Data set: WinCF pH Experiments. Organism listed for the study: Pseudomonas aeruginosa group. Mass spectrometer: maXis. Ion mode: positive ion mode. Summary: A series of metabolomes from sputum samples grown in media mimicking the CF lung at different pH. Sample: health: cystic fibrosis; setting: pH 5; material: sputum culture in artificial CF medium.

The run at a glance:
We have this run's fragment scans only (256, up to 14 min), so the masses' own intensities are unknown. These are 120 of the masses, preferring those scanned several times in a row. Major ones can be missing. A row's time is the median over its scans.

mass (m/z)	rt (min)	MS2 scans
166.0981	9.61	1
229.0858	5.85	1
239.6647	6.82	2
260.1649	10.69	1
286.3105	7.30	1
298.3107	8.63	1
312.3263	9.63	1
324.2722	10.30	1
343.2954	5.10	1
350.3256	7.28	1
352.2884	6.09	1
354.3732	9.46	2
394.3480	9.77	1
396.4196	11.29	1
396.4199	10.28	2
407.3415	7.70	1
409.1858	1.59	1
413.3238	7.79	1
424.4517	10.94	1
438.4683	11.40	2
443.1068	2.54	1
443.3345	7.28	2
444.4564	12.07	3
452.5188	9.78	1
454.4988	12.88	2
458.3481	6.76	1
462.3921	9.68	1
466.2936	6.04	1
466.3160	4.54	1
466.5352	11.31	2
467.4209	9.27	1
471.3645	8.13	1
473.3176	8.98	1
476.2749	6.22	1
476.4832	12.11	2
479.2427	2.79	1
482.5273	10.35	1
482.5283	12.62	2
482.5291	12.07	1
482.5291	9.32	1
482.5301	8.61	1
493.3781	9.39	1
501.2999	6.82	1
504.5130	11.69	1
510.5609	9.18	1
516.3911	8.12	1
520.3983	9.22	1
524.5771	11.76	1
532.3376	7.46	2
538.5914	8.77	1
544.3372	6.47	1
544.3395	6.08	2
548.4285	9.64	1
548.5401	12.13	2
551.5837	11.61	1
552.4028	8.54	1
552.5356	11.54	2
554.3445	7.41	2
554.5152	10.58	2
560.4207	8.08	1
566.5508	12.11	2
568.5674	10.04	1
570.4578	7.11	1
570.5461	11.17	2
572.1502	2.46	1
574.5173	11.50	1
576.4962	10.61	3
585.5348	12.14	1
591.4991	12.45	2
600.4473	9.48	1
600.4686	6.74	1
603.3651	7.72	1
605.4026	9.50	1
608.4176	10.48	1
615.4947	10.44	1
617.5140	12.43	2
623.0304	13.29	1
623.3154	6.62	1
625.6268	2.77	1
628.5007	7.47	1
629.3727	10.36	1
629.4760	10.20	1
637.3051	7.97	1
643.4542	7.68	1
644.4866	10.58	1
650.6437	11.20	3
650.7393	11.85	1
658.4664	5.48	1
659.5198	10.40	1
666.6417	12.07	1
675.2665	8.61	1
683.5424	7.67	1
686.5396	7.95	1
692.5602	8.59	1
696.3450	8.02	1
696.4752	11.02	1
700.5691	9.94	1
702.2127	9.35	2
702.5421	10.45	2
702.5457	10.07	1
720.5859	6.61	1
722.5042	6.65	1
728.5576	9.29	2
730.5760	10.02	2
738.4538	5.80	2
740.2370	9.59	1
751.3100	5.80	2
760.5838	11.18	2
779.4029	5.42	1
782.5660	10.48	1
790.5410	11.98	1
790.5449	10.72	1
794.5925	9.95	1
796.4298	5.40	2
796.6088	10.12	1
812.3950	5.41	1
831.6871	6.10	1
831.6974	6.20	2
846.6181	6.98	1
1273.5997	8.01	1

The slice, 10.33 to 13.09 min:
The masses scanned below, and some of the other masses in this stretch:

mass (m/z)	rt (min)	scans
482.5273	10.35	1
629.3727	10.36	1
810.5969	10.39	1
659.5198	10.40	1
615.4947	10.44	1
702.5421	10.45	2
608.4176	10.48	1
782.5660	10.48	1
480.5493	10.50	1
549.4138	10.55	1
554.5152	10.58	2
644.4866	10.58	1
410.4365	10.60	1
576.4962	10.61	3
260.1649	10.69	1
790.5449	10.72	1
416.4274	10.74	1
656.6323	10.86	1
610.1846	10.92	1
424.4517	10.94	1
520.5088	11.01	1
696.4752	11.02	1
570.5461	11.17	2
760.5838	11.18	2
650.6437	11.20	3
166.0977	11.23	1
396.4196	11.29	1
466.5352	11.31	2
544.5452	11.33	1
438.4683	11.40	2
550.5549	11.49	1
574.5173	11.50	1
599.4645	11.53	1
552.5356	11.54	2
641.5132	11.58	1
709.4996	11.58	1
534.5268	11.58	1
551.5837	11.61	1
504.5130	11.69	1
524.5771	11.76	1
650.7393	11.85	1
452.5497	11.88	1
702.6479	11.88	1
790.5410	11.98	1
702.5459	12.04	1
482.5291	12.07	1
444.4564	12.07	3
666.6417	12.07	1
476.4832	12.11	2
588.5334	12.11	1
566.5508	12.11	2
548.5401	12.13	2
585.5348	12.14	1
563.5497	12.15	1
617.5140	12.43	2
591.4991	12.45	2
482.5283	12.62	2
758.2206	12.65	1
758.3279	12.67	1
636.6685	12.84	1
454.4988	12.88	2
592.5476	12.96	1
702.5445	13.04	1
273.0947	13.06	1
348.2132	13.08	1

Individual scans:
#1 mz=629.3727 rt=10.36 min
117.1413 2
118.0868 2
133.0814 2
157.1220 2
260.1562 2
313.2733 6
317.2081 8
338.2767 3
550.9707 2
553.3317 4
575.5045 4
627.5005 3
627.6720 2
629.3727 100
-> Low-mass fragments fit 118.0868 C5H12NO2+.

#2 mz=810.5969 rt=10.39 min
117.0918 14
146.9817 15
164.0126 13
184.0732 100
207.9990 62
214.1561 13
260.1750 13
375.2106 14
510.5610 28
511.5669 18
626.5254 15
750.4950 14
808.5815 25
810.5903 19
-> A weak lead: PC 38:4, C46H84NO8P, [M+H]+.
Assigned peaks:
  117.0918 C6H13O2+
  184.0732 C5H15NO4P+
  207.9990 C5H7NO6P+
  260.1750 C17H24O2+•
  375.2106 C29H27+
  510.5610 C34H72NO+
  810.5903 precursor

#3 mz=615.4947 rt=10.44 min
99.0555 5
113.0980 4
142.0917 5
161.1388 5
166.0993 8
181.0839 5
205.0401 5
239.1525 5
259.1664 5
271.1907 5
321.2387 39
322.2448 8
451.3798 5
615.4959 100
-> Low-mass fragments fit 161.1388 C6H17N4O+, 99.0555 C4H7N2O+.

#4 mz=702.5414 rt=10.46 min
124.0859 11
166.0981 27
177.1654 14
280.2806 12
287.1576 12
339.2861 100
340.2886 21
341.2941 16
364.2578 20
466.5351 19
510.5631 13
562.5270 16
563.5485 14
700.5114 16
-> Ion formula probably C39H77NO7P+. This scan alone may not settle the call.

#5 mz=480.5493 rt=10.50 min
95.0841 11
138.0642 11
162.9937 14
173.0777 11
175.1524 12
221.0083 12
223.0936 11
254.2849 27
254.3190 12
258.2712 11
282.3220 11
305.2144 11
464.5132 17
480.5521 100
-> Ion formula probably C33H70N+.

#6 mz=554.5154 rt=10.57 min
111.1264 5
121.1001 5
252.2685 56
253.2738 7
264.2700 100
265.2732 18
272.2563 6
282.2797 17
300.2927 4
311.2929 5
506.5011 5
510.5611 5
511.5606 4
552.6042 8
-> C34H68NO4+; most likely C34H67NO4 as [M+H]+. No structure assigned.
Assigned peaks:
  121.1001 C9H13+
  252.2685 C17H34N+
  264.2700 C18H34N+
  272.2563 C16H34NO2+
  282.2797 C18H36NO+
  311.2929 C20H39O2+

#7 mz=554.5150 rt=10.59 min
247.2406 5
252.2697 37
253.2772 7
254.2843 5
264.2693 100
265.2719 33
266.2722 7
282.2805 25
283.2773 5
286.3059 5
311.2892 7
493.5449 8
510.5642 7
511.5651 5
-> Likely the lipid Cer 34:1;O3 (C34H67NO4, [M+H]+).
Assigned peaks:
  247.2406 C18H31+
  252.2697 C17H34N+
  254.2843 C17H36N+
  264.2693 C18H34N+
  282.2805 C18H36NO+

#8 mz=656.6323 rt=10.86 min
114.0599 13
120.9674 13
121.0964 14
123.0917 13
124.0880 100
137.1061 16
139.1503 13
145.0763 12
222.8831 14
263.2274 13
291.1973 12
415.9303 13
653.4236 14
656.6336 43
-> Ion formula probably C42H83NNaO2+. This ion alone may not settle the call.

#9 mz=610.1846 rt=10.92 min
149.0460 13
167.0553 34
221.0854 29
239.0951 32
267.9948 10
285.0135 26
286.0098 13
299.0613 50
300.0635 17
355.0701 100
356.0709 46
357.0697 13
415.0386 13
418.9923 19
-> Likely siloxane background ion.

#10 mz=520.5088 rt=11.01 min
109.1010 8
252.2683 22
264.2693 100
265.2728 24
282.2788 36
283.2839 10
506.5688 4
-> Lipid: Cer 18:1;O2/16:0 (C34H67NO3, [M+H-H2O]+).
Assigned peaks:
  109.1010 C8H13+
  252.2683 C17H34N+
  264.2693 C18H34N+
  282.2788 C18H36NO+

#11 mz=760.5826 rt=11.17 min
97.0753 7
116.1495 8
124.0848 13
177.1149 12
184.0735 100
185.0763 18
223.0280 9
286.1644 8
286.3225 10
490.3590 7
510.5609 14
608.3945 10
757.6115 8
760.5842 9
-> Likely the lipid PC 34:1 (C42H82NO8P, [M+H]+).
Assigned peaks:
  184.0735 C5H15NO4P+
  286.1644 C14H24NO5+
  510.5609 C34H72NO+
  760.5842 precursor

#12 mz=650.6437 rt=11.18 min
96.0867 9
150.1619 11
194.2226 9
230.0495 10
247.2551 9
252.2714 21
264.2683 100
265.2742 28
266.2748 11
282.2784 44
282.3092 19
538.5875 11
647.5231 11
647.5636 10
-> Lipid: Cer 18:1;O2/24:0 (C42H83NO3, [M+H]+).
Assigned peaks:
  264.2683 C18H34N+
  282.2784 C18H36NO+

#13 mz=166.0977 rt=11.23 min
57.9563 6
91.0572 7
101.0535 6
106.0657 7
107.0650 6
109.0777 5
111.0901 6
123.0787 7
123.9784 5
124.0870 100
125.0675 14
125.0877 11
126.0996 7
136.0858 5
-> C8H12N3O+; most likely C8H11N3O as [M+H]+. No structure assigned. This scan alone may not settle the call.
Assigned peaks:
  106.0657 C7H8N+
  124.0870 C6H10N3+
  136.0858 C7H10N3+

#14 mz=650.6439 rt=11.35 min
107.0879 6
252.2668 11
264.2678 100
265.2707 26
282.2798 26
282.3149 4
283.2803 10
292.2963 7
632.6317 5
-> Level 3: Cer 18:1;O2/24:0 | C42H83NO3 | [M+H]+. Double-bond positions are not determined.
Assigned peaks:
  252.2668 C17H34N+
  264.2678 C18H34N+
  282.2798 C18H36NO+
  282.3149 C19H40N+
  632.6317 C42H82NO2+

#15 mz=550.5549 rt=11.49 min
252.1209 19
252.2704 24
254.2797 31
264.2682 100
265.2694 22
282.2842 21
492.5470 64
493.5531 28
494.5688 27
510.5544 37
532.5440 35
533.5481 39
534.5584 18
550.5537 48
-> Ion formula probably C36H72NO2+. Some main peaks are unassigned, so the spectrum may be mixed.

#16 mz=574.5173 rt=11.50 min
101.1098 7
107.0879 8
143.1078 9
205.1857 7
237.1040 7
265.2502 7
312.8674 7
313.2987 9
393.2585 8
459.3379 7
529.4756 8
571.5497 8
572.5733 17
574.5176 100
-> Ion formula C35H69NNaO3+; adduct and structure open. This ion alone may not settle the call.

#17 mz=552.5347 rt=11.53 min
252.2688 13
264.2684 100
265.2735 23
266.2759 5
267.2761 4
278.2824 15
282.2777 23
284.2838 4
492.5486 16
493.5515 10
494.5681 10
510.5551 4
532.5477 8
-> Lipid: Cer 18:1;O2/17:0 (C35H69NO3, [M+H]+). Double-bond positions are not determined.
Assigned peaks:
  252.2688 C17H34N+
  264.2684 C18H34N+
  278.2824 C19H36N+
  282.2777 C18H36NO+

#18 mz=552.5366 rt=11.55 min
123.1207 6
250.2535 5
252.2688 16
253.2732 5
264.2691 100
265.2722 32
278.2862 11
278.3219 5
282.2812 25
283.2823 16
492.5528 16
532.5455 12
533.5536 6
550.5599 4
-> Cer 18:1;O2/17:0, C35H69NO3, [M+H]+; ceramide by its class-specific fragments.
Assigned peaks:
  250.2535 C17H32N+
  252.2688 C17H34N+
  264.2691 C18H34N+

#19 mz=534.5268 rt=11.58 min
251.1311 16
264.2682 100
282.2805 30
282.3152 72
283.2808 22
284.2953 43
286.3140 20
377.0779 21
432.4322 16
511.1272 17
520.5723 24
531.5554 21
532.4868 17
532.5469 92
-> [M+H-H2O]+ of Cer 18:1;O2/17:0, C35H69NO3 (rule-based lipid annotation). Double-bond positions are not determined.
Assigned peaks:
  264.2682 C18H34N+
  282.2805 C18H36NO+
  282.3152 C19H40N+
  284.2953 C18H38NO+

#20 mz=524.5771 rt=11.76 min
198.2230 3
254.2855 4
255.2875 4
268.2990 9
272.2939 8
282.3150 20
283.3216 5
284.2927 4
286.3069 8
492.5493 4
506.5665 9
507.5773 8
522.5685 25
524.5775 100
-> Ion formula probably C35H74NO+.
Candidates for C35H73NO [M+H]+, with the chance of each:
  N-heptadecyl-N-octadecylhydroxylamine, CCCCCCCCCCCCCCCCCCN(O)CCCCCCCCCCCCCCCCC: 0.14
  other: 0.86
Assigned peaks:
  254.2855 C17H36N+
  268.2990 C18H38N+
  272.2939 C17H38NO+
  282.3150 C19H40N+
  284.2927 C18H38NO+
  492.5493 C34H70N+
  506.5665 C35H72N+
  524.5775 precursor

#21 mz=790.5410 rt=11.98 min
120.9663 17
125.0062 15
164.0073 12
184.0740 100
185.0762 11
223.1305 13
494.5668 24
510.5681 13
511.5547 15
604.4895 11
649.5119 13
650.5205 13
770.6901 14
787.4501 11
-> Ion formula probably C45H77NO8P+.

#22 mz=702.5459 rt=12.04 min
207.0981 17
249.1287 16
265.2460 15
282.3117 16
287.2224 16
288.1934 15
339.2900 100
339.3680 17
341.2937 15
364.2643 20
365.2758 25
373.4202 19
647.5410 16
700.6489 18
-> Ion formula probably C39H77NO7P+. This scan alone may not settle the call.

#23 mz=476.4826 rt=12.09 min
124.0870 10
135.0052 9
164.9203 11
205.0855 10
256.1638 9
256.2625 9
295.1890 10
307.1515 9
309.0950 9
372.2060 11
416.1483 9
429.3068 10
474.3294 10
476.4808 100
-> Ion formula probably C30H63NNaO+. This ion alone may not settle the call.

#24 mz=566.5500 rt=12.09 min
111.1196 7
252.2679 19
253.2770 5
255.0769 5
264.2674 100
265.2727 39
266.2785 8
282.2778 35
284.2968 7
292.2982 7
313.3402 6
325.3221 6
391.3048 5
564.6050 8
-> [M+H]+ of Cer 18:1;O2/18:0, C36H71NO3 (rule-based lipid annotation). Double-bond positions are not determined.
Assigned peaks:
  252.2679 C17H34N+
  264.2674 C18H34N+
  282.2778 C18H36NO+
  292.2982 C20H38N+

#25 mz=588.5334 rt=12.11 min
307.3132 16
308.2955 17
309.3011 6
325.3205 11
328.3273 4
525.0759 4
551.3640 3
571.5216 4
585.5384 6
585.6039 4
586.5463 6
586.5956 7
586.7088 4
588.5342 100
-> Comes out with scan 24, and together they fit one molecule, C36H71NO3, as [M+H]+ there and [M+Na]+ here. The ion is then C36H71NNaO3+.

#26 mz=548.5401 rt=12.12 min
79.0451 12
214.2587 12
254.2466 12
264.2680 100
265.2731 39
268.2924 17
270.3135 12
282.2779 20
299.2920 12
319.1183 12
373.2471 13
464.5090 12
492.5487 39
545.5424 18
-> ceramide; Cer 18:1;O2/18:0; C36H71NO3; [M+H-H2O]+.
Assigned peaks:
  254.2466 C16H32NO+
  264.2680 C18H34N+
  270.3135 C18H40N+
  282.2779 C18H36NO+
  492.5487 C34H70N+

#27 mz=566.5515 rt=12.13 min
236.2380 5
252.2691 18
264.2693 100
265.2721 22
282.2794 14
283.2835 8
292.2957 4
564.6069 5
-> Cer 18:1;O2/18:0, C36H71NO3, [M+H]+; ceramide by its class-specific fragments. Double-bond positions are not determined.
Assigned peaks:
  236.2380 C16H30N+
  252.2691 C17H34N+
  264.2693 C18H34N+
  282.2794 C18H36NO+

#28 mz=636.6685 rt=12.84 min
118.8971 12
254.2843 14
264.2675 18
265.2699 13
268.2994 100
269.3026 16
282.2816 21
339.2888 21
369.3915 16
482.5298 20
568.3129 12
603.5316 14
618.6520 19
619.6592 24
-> Ranked ion formulas (unconfirmed): C42H86NO2+, score 0.38.

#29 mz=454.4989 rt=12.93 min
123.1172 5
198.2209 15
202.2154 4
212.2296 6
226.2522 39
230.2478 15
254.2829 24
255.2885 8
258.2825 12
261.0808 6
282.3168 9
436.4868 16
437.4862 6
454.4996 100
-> Ion formula probably C30H64NO+.
Candidates for C30H63NO [M+H]+, with the chance of each:
  N-hexadecyl-N-tetradecylhydroxylamine, CCCCCCCCCCCCCCCCN(O)CCCCCCCCCCCCCC: 0.04
  N-tetradecylhexadecan-1-amine oxide, CCCCCCCCCCCCCCCC[NH+]([O-])CCCCCCCCCCCCCC: 0.04
  1-(hexadecylamino)tetradecan-2-ol, CCCCCCCCCCCCCCCCNCC(O)CCCCCCCCCCCC: 0.03
  other: 0.89
Assigned peaks:
  123.1172 C9H15+
  198.2209 C13H28N+
  202.2154 C12H28NO+
  226.2522 C15H32N+
  230.2478 C14H32NO+
  254.2829 C17H36N+
  282.3168 C19H40N+
  436.4868 C30H62N+
  454.4996 precursor

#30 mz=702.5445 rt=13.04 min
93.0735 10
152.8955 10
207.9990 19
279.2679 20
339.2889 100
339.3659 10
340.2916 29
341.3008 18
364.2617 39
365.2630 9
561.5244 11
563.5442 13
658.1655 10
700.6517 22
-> Ion formula C39H77NO7P+; adduct and structure open. Class: Glycerophospholipids.
Assigned peaks:
  207.9990 C5H7NO6P+
  279.2679 C19H35O+
  339.2889 C21H39O3+
  561.5244 C37H69O3+

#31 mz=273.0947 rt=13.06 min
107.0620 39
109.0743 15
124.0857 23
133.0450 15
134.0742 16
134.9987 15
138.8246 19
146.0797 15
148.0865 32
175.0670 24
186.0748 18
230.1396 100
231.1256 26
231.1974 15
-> No confident match or formula.

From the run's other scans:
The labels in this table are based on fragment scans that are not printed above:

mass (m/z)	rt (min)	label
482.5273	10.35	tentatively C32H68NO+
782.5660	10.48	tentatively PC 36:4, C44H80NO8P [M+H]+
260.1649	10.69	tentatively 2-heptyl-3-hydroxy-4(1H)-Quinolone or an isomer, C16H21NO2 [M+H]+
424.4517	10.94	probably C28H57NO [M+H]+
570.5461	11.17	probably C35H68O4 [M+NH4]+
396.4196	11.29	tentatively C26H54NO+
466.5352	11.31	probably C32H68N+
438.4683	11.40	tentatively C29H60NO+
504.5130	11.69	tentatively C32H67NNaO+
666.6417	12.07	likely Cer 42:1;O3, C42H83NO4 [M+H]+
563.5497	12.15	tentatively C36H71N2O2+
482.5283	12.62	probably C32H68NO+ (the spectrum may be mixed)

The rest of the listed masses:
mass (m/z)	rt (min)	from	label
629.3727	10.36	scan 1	not assigned
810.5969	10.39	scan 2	tentatively PC 38:4, C46H84NO8P [M+H]+
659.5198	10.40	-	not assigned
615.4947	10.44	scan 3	not assigned
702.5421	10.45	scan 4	tentatively C39H77NO7P+
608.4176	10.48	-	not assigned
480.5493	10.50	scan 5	tentatively C33H70N+
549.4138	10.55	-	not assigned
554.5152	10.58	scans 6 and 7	likely Cer 34:1;O3, C34H67NO4 [M+H]+
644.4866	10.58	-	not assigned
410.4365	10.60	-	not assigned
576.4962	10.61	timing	probably [M+Na]+ of the molecule that gives 554.5152 (likely Cer 34:1;O3)
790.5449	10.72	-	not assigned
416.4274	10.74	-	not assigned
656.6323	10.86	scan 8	tentatively C42H83NNaO2+
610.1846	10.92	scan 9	probably a siloxane background ion
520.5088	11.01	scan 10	Cer 18:1;O2/16:0, C34H67NO3 [M+H-H2O]+
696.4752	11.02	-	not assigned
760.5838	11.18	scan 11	likely PC 34:1, C42H82NO8P [M+H]+
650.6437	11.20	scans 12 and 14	Cer 18:1;O2/24:0, C42H83NO3 [M+H]+
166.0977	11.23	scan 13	probably C8H11N3O [M+H]+
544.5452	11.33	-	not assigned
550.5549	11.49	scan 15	tentatively C36H72NO2+ (the spectrum may be mixed)
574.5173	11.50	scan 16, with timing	probably [M+Na]+ of the molecule that gives 552.5356 (Cer 18:1;O2/17:0)
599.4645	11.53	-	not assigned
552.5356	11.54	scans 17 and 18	Cer 18:1;O2/17:0, C35H69NO3 [M+H]+
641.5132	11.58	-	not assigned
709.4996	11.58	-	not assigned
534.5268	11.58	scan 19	Cer 18:1;O2/17:0, C35H69NO3 [M+H-H2O]+
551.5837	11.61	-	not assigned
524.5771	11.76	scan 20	tentatively C35H74NO+
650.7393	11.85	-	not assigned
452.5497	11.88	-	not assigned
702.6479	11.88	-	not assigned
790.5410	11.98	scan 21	tentatively C45H77NO8P+
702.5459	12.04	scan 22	tentatively C39H77NO7P+
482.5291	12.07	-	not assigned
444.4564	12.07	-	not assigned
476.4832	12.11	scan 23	tentatively C30H63NNaO+
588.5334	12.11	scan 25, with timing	probably [M+Na]+ of the molecule that gives 566.5508 (Cer 18:1;O2/18:0)
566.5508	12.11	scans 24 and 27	Cer 18:1;O2/18:0, C36H71NO3 [M+H]+
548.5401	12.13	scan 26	Cer 18:1;O2/18:0, C36H71NO3 [M+H-H2O]+
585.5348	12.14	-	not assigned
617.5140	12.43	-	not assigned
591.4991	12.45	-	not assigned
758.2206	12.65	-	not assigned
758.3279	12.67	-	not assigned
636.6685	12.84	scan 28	not assigned
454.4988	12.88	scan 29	tentatively C30H64NO+
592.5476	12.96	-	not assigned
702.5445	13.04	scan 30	C39H77NO7P+
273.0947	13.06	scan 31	not assigned
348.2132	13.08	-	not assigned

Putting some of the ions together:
- At 10.58 min, 2 masses probably come from one molecule, likely Cer 34:1;O3 (C34H67NO4): 554.5152 [M+H]+ and 576.4962 [M+Na]+.
- At 11.54 min, 2 masses probably come from one molecule, Cer 18:1;O2/17:0 (C35H69NO3): 552.5356 [M+H]+ and 574.5173 [M+Na]+.
- At 12.11 min, 2 masses probably come from one molecule, Cer 18:1;O2/18:0 (C36H71NO3): 566.5508 [M+H]+ and 588.5334 [M+Na]+.